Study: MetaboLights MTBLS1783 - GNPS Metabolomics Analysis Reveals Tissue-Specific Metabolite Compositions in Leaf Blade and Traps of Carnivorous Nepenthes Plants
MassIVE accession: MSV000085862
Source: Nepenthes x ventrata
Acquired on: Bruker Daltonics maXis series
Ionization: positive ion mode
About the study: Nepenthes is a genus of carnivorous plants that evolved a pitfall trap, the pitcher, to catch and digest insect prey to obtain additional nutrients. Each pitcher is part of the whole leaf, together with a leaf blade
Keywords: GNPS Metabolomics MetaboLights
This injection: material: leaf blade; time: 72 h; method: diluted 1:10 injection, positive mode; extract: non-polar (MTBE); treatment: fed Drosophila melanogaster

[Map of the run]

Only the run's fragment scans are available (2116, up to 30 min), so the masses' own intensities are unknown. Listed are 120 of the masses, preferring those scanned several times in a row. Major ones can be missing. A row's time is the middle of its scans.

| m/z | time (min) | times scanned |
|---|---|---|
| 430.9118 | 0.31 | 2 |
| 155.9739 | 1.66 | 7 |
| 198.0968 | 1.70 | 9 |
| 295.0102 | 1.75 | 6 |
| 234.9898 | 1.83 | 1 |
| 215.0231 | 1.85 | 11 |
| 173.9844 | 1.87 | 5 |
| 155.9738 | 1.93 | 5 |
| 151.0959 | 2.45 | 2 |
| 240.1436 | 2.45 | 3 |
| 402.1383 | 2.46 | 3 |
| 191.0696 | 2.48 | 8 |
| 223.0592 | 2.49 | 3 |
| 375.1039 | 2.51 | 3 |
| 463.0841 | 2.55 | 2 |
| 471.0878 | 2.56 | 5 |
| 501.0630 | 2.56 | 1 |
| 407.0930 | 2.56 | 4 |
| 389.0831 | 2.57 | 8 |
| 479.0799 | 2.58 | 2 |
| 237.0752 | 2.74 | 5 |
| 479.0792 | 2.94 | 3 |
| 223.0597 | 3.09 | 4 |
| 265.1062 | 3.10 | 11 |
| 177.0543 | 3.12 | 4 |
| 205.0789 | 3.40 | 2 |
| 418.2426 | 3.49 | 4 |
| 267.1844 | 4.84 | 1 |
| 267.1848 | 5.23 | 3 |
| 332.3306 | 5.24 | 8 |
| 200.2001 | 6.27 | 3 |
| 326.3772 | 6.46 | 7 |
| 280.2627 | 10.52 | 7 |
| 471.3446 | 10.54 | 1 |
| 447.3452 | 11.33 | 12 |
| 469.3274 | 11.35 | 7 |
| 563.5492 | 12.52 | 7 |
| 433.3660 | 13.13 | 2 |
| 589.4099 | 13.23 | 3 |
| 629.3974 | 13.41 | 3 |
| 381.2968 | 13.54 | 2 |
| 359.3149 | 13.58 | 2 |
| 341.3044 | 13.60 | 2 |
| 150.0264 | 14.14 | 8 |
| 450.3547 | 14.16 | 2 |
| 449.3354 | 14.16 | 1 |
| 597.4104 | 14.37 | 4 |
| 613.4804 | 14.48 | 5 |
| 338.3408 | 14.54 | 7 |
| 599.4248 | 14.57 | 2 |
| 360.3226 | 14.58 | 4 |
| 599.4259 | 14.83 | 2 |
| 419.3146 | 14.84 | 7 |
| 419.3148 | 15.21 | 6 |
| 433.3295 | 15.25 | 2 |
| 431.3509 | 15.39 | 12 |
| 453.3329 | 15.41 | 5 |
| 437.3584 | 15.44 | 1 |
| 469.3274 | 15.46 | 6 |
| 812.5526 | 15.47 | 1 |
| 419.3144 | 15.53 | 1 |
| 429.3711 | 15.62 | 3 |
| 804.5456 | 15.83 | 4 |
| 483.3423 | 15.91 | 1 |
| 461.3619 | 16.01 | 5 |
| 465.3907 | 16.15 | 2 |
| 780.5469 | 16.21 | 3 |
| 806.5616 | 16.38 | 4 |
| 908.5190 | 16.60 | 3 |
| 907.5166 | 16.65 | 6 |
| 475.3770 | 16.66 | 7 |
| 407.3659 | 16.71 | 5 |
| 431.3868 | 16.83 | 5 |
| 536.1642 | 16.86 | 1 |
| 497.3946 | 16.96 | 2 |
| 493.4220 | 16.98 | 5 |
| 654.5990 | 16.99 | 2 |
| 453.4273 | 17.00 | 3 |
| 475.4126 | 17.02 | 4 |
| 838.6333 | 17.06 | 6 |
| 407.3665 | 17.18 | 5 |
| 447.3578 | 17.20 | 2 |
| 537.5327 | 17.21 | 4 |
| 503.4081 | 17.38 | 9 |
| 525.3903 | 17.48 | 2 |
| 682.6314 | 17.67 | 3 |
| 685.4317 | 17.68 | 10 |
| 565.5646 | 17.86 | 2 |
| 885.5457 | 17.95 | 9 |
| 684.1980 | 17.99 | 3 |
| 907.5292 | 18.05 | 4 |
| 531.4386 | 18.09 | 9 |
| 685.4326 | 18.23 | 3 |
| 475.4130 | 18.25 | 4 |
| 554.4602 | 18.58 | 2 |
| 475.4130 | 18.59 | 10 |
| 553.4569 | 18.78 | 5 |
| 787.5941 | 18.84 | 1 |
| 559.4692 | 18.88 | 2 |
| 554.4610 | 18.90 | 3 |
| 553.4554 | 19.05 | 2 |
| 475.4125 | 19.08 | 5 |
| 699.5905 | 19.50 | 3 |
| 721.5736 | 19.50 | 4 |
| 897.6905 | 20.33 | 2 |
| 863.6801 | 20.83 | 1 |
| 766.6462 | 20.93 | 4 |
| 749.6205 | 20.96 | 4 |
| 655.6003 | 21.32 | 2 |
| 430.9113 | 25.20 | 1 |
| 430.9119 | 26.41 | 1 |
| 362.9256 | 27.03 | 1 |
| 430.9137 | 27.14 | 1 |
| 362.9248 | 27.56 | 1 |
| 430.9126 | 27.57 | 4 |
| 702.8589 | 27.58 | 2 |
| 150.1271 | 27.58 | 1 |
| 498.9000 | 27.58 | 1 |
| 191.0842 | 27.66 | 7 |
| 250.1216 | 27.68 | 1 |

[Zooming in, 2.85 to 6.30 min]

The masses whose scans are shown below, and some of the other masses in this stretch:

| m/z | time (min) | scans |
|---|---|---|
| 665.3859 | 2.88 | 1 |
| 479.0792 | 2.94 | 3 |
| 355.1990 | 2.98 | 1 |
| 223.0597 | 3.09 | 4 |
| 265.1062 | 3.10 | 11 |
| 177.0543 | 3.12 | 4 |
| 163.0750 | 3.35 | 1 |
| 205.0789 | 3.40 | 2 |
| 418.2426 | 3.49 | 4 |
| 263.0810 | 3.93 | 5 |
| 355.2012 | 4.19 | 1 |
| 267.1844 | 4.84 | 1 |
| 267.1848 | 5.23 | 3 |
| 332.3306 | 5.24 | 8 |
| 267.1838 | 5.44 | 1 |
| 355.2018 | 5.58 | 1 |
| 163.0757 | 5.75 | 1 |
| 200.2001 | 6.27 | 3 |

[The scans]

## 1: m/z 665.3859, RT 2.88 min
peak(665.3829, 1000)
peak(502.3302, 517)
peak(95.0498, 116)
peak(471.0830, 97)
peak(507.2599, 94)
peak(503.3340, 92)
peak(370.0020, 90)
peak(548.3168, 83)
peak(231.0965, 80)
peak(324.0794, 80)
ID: By mass alone: 95.0498 C6H7O+.

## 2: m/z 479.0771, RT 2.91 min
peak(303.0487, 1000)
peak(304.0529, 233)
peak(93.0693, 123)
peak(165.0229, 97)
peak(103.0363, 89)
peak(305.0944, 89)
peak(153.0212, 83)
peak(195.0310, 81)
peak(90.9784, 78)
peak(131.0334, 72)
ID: Tentatively Quercetin-3-O-glucuronide, O=C(O)C1OC(Oc2c(-c3ccc(O)c(O)c3)oc3cc(O)cc(O)c3c2=O)C(O)C(O)C1O or a related isomer (C21H18O13, [M+H]+). Class: Flavonoids.
Structure candidates for C21H18O13 [M+H]+, most likely first: 0.19 Quercetin-3-O-glucuronide, O=C(O)C1OC(Oc2c(-c3ccc(O)c(O)c3)oc3cc(O)cc(O)c3c2=O)C(O)C(O)C1O; 0.81 not listed
Fragment ions: 303.0487: C15H11O7+; 131.0334: C5H7O4+; 93.0693: C7H9+

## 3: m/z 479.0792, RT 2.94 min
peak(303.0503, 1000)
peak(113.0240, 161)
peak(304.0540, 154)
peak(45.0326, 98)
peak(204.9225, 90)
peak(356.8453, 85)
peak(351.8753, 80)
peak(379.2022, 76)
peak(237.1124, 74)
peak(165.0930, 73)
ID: The ion is C21H19O13+. Class: Flavonoids.
Structure candidates for C21H18O13 [M+H]+, most likely first: 0.13 Quercetin-3-O-glucuronide, O=C(O)C1OC(Oc2c(-c3ccc(O)c(O)c3)oc3cc(O)cc(O)c3c2=O)C(O)C(O)C1O; 0.04 quercetin-3'-glucuronide, O=C(O)C1OC(Oc2cc(-c3oc4cc(O)cc(O)c4c(=O)c3O)ccc2O)C(O)C(O)C1O; 0.83 not listed
Fragment ions: 303.0503: C15H11O7+; 113.0240: C5H5O3+; 45.0326: C2H5O+

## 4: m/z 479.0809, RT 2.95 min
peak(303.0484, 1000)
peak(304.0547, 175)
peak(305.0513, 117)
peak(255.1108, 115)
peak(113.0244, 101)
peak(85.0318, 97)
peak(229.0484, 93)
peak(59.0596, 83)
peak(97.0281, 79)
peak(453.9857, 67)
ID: Tentatively Quercetin-3-O-glucuronide, O=C(O)C1OC(Oc2c(-c3ccc(O)c(O)c3)oc3cc(O)cc(O)c3c2=O)C(O)C(O)C1O or a related isomer (C21H18O13, [M+H]+). Class: Flavonoids.
Fragment ions: 303.0484: C15H11O7+; 229.0484: C13H9O4+; 97.0281: C5H5O2+

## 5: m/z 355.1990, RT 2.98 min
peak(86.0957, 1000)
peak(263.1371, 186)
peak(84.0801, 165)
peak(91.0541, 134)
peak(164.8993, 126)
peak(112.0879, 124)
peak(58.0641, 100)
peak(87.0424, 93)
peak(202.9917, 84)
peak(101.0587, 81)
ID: Best ion formula, uncertain: C21H27N2O3+.
Fragment ions: 263.1371: C14H19N2O3+ loss of C7H8; 101.0587: C5H9O2+; 91.0541: C7H7+; 86.0957: C5H12N+; 84.0801: C5H10N+; 58.0641: C3H8N+

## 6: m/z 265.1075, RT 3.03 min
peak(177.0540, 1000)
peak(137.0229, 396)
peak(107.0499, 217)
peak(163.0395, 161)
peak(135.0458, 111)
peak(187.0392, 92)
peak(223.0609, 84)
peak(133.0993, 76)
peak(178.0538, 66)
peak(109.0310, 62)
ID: C14H17O5+; most likely C14H16O5 as [M+H]+. No structure assigned.
Fragment ions: 223.0609: C11H11O5+ loss of C3H6; 187.0392: C11H7O3+; 177.0540: C10H9O3+ loss of C4H8O2; 163.0395: C9H7O3+; 137.0229: C7H5O3+; 107.0499: C7H7O+

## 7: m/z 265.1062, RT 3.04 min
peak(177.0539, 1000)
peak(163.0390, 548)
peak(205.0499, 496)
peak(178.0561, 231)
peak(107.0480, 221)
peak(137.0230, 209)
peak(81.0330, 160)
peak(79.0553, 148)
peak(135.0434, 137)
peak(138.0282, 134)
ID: C14H17O5+; most likely C14H16O5 as [M+H]+. No structure assigned.
Fragment ions: 205.0499: C11H9O4+ loss of C3H8O; 177.0539: C10H9O3+ loss of C4H8O2; 163.0390: C9H7O3+; 137.0230: C7H5O3+; 135.0434: C8H7O2+; 107.0480: C7H7O+; 81.0330: C5H5O+; 79.0553: C6H7+

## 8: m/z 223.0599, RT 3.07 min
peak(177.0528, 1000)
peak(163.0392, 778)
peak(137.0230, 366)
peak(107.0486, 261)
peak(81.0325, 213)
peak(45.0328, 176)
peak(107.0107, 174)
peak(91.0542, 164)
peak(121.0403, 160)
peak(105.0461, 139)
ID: C11H11O5+; most likely C11H10O5 as [M+H]+. No structure assigned.
Fragment ions: 163.0392: C9H7O3+ loss of C2H4O2; 137.0230: C7H5O3+ loss of C4H6O2; 107.0486: C7H7O+; 91.0542: C7H7+; 81.0325: C5H5O+; 45.0328: C2H5O+

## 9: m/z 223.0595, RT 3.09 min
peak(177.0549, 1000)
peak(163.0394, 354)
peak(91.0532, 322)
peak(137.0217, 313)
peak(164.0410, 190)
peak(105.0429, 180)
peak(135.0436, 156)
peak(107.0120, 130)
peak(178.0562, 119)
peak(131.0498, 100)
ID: The ion is C11H11O5+. A better scan would help confirm this.
Fragment ions: 177.0549: C10H9O3+ loss of CH2O2; 163.0394: C9H7O3+ loss of C2H4O2; 135.0436: C8H7O2+ loss of C3H4O3; 131.0498: C9H7O+ loss of C2H4O4; 91.0532: C7H7+

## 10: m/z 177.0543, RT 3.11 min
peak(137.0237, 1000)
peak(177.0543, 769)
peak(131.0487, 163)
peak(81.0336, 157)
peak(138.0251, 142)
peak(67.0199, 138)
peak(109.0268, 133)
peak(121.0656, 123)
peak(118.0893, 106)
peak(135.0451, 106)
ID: C10H9O3+; most likely C10H8O3 as [M+H]+. No structure assigned. A better scan would help confirm this.
Structure candidates for C10H8O3 [M+H]+, most likely first: 0.28 4-(furan-3-yl)-5-methylfuran-2-carbaldehyde, Cc1oc(C=O)cc1-c1ccoc1; 0.07 4-hydroxy-2-prop-2-ynoxybenzaldehyde, C#CCOc1cc(O)ccc1C=O; 0.04 7-Hydroxy-2-methyl-4H-chromen-4-one, Cc1cc(=O)c2ccc(O)cc2o1; 0.03 8-Hydroxy-2-methyl-4H-1-benzopyran-4-one, Cc1cc(=O)c2cccc(O)c2o1; 0.58 not listed
Fragment ions: 177.0543: precursor; 137.0237: C7H5O3+ loss of C3H4; 131.0487: C9H7O+ loss of CH2O2; 121.0656: C8H9O+ loss of C2O2; 81.0336: C5H5O+ loss of C5H4O2

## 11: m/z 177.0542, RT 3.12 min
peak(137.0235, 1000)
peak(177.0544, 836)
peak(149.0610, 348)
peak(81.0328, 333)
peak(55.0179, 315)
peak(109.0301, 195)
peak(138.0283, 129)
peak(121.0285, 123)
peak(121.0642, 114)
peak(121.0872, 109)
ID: C10H9O3+; most likely C10H8O3 as [M+H]+. No structure assigned. A better scan would help confirm this.
Structure candidates for C10H8O3 [M+H]+, most likely first: 0.14 5-hydroxy-2-methylchromone, Cc1cc(=O)c2c(O)cccc2o1; 0.04 8-Hydroxy-2-methyl-4H-1-benzopyran-4-one, Cc1cc(=O)c2cccc(O)c2o1; 0.03 7-Hydroxy-2-methyl-4H-chromen-4-one, Cc1cc(=O)c2ccc(O)cc2o1; 0.79 not listed
Fragment ions: 177.0544: precursor; 137.0235: C7H5O3+ loss of C3H4; 121.0642: C8H9O+ loss of C2O2; 121.0285: C7H5O2+ loss of C3H4O; 81.0328: C5H5O+ loss of C5H4O2; 55.0179: C3H3O+

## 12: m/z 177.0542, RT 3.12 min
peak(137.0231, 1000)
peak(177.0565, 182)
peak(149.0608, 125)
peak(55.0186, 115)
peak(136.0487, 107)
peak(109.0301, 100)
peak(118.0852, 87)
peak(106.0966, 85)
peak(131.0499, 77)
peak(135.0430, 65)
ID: C10H9O3+; most likely C10H8O3 as [M+H]+. No structure assigned. A better scan would help confirm this.
Structure candidates for C10H8O3 [M+H]+, most likely first: 0.14 5-hydroxy-2-methylchromone, Cc1cc(=O)c2c(O)cccc2o1; 0.04 8-Hydroxy-2-methyl-4H-1-benzopyran-4-one, Cc1cc(=O)c2cccc(O)c2o1; 0.03 7-Hydroxy-2-methyl-4H-chromen-4-one, Cc1cc(=O)c2ccc(O)cc2o1; 0.79 not listed
Fragment ions: 137.0231: C7H5O3+ loss of C3H4; 135.0430: C8H7O2+ loss of C2H2O; 131.0499: C9H7O+ loss of CH2O2; 55.0186: C3H3O+

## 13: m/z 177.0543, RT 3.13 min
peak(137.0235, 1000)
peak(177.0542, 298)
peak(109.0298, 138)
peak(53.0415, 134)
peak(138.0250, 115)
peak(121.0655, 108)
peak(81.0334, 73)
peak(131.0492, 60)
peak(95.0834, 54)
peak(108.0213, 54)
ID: C10H9O3+; most likely C10H8O3 as [M+H]+. No structure assigned. A better scan would help confirm this.
Structure candidates for C10H8O3 [M+H]+, most likely first: 0.14 5-hydroxy-2-methylchromone, Cc1cc(=O)c2c(O)cccc2o1; 0.04 8-Hydroxy-2-methyl-4H-1-benzopyran-4-one, Cc1cc(=O)c2cccc(O)c2o1; 0.03 7-Hydroxy-2-methyl-4H-chromen-4-one, Cc1cc(=O)c2ccc(O)cc2o1; 0.79 not listed
Fragment ions: 177.0542: precursor; 137.0235: C7H5O3+ loss of C3H4; 131.0492: C9H7O+ loss of CH2O2; 121.0655: C8H9O+ loss of C2O2; 81.0334: C5H5O+ loss of C5H4O2

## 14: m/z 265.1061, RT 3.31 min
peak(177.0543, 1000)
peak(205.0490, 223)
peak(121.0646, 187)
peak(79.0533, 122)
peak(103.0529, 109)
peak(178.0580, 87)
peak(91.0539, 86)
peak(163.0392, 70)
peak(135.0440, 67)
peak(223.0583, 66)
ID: C14H17O5+; most likely C14H16O5 as [M+H]+. No structure assigned.
Fragment ions: 223.0583: C11H11O5+ loss of C3H6; 205.0490: C11H9O4+ loss of C3H8O; 177.0543: C10H9O3+ loss of C4H8O2; 163.0392: C9H7O3+; 135.0440: C8H7O2+; 121.0646: C8H9O+; 103.0529: C8H7+; 91.0539: C7H7+; 79.0533: C6H7+

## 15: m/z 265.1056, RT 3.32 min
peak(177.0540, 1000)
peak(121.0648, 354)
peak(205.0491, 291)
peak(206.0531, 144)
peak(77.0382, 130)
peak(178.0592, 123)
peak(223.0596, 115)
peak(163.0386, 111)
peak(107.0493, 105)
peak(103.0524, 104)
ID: C14H17O5+; most likely C14H16O5 as [M+H]+. No structure assigned.
Fragment ions: 223.0596: C11H11O5+ loss of C3H6; 205.0491: C11H9O4+ loss of C3H8O; 177.0540: C10H9O3+ loss of C4H8O2; 163.0386: C9H7O3+; 121.0648: C8H9O+; 107.0493: C7H7O+; 77.0382: C6H5+

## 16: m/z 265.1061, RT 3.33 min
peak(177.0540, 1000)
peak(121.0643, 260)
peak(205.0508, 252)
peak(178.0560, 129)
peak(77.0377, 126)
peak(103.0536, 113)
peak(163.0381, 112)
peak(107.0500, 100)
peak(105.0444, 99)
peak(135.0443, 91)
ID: C14H17O5+; most likely C14H16O5 as [M+H]+. No structure assigned.
Fragment ions: 205.0508: C11H9O4+ loss of C3H8O; 177.0540: C10H9O3+ loss of C4H8O2; 163.0381: C9H7O3+; 135.0443: C8H7O2+; 121.0643: C8H9O+; 107.0500: C7H7O+; 103.0536: C8H7+; 77.0377: C6H5+

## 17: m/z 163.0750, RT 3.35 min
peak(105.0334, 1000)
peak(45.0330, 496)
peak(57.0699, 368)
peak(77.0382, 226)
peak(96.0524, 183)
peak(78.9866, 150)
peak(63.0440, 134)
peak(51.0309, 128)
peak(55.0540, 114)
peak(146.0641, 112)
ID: C10H11O2+; most likely C10H10O2 as [M+H]+. No structure assigned.
Structure candidates for C10H10O2 [M+H]+, most likely first: 0.18 Benzoylacetone, CC(=O)CC(=O)c1ccccc1; 0.14 Allyl benzoate, C=CCOC(=O)c1ccccc1; 0.04 cyclopropyl benzoate, O=C(OC1CC1)c1ccccc1; 0.64 not listed
Fragment ions: 105.0334: C7H5O+ loss of C3H6O; 77.0382: C6H5+ loss of C4H6O2; 63.0440: C2H7O2+; 55.0540: C4H7+; 45.0330: C2H5O+

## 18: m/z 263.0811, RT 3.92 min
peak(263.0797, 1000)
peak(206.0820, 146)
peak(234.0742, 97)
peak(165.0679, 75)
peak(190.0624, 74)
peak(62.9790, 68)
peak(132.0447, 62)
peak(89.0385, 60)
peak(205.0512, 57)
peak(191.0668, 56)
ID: Best ion formula, uncertain: C16H11N2O2+.

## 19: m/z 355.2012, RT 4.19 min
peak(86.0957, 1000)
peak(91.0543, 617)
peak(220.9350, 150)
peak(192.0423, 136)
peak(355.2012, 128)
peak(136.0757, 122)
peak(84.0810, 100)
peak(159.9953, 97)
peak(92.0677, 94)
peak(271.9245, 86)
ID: Best ion formula, uncertain: C21H27N2O3+. This spectrum alone may not be enough to confirm it.
Fragment ions: 355.2012: precursor; 136.0757: C8H10NO+; 91.0543: C7H7+; 86.0957: C5H12N+; 84.0810: C5H10N+

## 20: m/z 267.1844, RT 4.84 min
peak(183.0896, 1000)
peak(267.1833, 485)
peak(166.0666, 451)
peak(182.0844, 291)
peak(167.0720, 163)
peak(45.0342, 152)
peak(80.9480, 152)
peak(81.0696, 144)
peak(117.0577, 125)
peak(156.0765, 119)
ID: The ion is C18H23N2+. A better scan would help confirm this.

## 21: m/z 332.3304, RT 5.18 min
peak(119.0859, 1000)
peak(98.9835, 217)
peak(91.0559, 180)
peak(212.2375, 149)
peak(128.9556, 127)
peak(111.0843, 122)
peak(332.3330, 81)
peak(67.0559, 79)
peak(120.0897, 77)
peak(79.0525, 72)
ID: Best ion formula, uncertain: C23H42N+.
Fragment ions: 332.3330: precursor; 212.2375: C14H30N+; 119.0859: C9H11+

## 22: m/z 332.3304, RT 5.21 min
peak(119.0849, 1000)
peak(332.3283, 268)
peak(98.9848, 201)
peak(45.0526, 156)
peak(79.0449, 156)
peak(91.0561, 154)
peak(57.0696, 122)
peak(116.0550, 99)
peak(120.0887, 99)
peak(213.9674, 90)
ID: Best ion formula, uncertain: C23H42N+.
Fragment ions: 332.3283: precursor; 119.0849: C9H11+; 57.0696: C4H9+

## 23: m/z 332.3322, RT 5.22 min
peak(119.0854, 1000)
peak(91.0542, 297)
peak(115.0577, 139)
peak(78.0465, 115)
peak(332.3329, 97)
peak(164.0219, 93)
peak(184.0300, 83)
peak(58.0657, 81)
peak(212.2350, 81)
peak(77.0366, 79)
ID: Tentatively dodecyl-[(4-ethylphenyl)methyl]-dimethylazanium, CCCCCCCCCCCC[N+](C)(C)Cc1ccc(CC)cc1 or a related isomer (C23H42N, [M]+). A better scan would help confirm this.
Fragment ions: 332.3329: precursor; 119.0854: C9H11+; 91.0542: C7H7+; 78.0465: C6H6+•; 58.0657: C3H8N+

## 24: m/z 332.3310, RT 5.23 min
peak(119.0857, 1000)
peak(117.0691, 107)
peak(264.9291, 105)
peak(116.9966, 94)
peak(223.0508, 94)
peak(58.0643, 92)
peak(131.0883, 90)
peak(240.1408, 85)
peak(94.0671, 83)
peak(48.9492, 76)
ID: Best ion formula, uncertain: C23H42N+.
Fragment ions: 119.0857: C9H11+; 117.0691: C9H9+; 58.0643: C3H8N+

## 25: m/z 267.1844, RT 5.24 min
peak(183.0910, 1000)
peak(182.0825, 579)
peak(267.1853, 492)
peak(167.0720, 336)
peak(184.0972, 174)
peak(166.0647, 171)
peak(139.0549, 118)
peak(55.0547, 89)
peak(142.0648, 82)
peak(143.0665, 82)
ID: C18H23N2+; most likely C18H22N2 as [M+H]+. No structure assigned.
Fragment ions: 267.1853: precursor; 183.0910: C12H11N2+ loss of C6H12; 182.0825: C12H10N2+•; 167.0720: C12H9N+•; 166.0647: C12H8N+; 142.0648: C10H8N+; 139.0549: C11H7+; 55.0547: C4H7+

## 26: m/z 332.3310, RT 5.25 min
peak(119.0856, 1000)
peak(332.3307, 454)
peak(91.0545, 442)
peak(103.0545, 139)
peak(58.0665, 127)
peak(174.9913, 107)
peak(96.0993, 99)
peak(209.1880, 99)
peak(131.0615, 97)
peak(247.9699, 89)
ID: The ion is C23H42N+.
Fragment ions: 332.3307: precursor; 119.0856: C9H11+; 103.0545: C8H7+; 91.0545: C7H7+

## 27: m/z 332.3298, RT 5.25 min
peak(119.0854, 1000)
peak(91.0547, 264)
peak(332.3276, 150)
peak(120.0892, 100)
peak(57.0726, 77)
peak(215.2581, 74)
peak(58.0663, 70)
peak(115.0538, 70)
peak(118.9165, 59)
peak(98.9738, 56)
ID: Tentatively dodecyl-[(4-ethylphenyl)methyl]-dimethylazanium, CCCCCCCCCCCC[N+](C)(C)Cc1ccc(CC)cc1 or a related isomer (C23H42N, [M]+). Class: Benzene and substituted derivatives. A better scan would help confirm this.
Fragment ions: 332.3276: precursor; 119.0854: C9H11+; 91.0547: C7H7+

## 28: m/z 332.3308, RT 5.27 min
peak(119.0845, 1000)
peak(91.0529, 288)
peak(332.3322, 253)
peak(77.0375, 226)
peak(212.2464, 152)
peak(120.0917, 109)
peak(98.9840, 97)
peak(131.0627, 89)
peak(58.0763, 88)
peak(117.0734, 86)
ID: Best ion formula, uncertain: C23H42N+.
Fragment ions: 332.3322: precursor; 119.0845: C9H11+; 91.0529: C7H7+; 77.0375: C6H5+

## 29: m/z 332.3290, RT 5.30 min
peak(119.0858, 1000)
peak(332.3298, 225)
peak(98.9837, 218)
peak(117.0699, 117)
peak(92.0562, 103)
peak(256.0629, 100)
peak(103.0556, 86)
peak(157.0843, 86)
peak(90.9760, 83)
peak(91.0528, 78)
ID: Best ion formula, uncertain: C23H42N+. A better scan would help confirm this.
Fragment ions: 332.3298: precursor; 119.0858: C9H11+; 117.0699: C9H9+

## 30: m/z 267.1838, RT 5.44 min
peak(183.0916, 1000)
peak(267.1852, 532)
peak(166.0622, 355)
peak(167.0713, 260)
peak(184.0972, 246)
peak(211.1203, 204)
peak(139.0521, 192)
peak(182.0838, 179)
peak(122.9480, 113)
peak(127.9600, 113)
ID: C18H23N2+; most likely C18H22N2 as [M+H]+. No structure assigned.

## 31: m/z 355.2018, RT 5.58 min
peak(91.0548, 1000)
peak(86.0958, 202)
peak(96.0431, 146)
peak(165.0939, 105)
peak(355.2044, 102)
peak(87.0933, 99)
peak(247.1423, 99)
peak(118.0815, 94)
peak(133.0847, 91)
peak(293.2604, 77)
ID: By mass alone: 91.0548 C7H7+, 86.0958 C5H12N+. Often a marker: 91.0548 (benzyl or tropylium), 86.0958 (leucine or isoleucine immonium); isomers are possible.

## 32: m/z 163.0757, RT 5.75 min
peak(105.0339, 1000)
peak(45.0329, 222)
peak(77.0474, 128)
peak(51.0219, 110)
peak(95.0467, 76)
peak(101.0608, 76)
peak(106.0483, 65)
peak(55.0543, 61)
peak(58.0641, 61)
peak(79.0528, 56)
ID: C10H11O2+; most likely C10H10O2 as [M+H]+. No structure assigned.
Structure candidates for C10H10O2 [M+H]+, most likely first: 0.49 Allyl benzoate, C=CCOC(=O)c1ccccc1; 0.07 Benzoylacetone, CC(=O)CC(=O)c1ccccc1; 0.04 1-ethyl-3-phenyl-2,4-dioxabicyclo[1.1.0]butane, CCC12OC1(c1ccccc1)O2; 0.40 not listed
Fragment ions: 105.0339: C7H5O+ loss of C3H6O; 55.0543: C4H7+; 51.0219: C4H3+; 45.0329: C2H5O+

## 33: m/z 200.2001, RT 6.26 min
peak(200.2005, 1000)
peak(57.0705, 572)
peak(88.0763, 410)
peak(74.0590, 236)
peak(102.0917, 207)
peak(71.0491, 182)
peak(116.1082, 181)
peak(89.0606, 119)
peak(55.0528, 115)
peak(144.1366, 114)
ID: C12H26NO+; most likely C12H25NO as [M+H]+. No structure assigned.
Fragment ions: 200.2005: precursor; 102.0917: C5H12NO+ loss of C7H14; 88.0763: C4H10NO+; 74.0590: C3H8NO+; 71.0491: C4H7O+; 57.0705: C4H9+

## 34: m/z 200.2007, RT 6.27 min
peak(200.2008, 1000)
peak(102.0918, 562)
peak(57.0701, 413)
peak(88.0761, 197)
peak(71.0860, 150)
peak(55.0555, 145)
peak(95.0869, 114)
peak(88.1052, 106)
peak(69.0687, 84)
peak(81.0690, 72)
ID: [M+H]+ of C12H25NO; probably Dodecanamide, CCCCCCCCCCCC(N)=O or a near isomer. Class: Fatty Acyls.
Fragment ions: 200.2008: precursor; 102.0918: C5H12NO+ loss of C7H14; 88.0761: C4H10NO+; 81.0690: C6H9+; 71.0860: C5H11+; 69.0687: C5H9+; 57.0701: C4H9+

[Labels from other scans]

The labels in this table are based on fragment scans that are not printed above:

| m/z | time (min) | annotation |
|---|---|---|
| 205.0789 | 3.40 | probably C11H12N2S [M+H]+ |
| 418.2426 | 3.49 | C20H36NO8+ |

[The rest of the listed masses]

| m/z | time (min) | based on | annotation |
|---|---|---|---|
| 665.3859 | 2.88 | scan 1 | no label |
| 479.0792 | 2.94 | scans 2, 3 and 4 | tentatively Quercetin-3-O-glucuronide or an isomer, C21H18O13 [M+H]+ |
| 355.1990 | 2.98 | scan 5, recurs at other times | tentatively C21H27N2O3+ (perhaps background, or a peak's tail) |
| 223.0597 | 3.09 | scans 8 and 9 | probably C11H10O5 [M+H]+ |
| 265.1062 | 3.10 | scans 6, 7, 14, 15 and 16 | probably C14H16O5 [M+H]+ |
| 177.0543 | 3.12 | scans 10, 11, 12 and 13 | probably C10H8O3 [M+H]+ |
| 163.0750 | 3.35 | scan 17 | probably C10H10O2 [M+H]+ |
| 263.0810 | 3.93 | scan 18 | tentatively C16H11N2O2+ |
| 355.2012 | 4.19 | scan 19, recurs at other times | tentatively C21H27N2O3+ (perhaps background, or a peak's tail) |
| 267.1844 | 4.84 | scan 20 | probably C18H23N2+ |
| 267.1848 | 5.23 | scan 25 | probably C18H22N2 [M+H]+ |
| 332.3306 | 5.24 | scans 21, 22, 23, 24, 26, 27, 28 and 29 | tentatively dodecyl-[(4-ethylphenyl)methyl]-dimethylazanium or an isomer, C23H42N [M]+, usually a lab contaminant |
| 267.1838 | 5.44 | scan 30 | probably C18H22N2 [M+H]+ |
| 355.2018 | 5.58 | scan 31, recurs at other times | no label (perhaps background, or a peak's tail) |
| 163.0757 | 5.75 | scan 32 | probably C10H10O2 [M+H]+ |
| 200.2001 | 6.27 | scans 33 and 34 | likely Dodecanamide or an isomer, C12H25NO [M+H]+, usually a lab contaminant |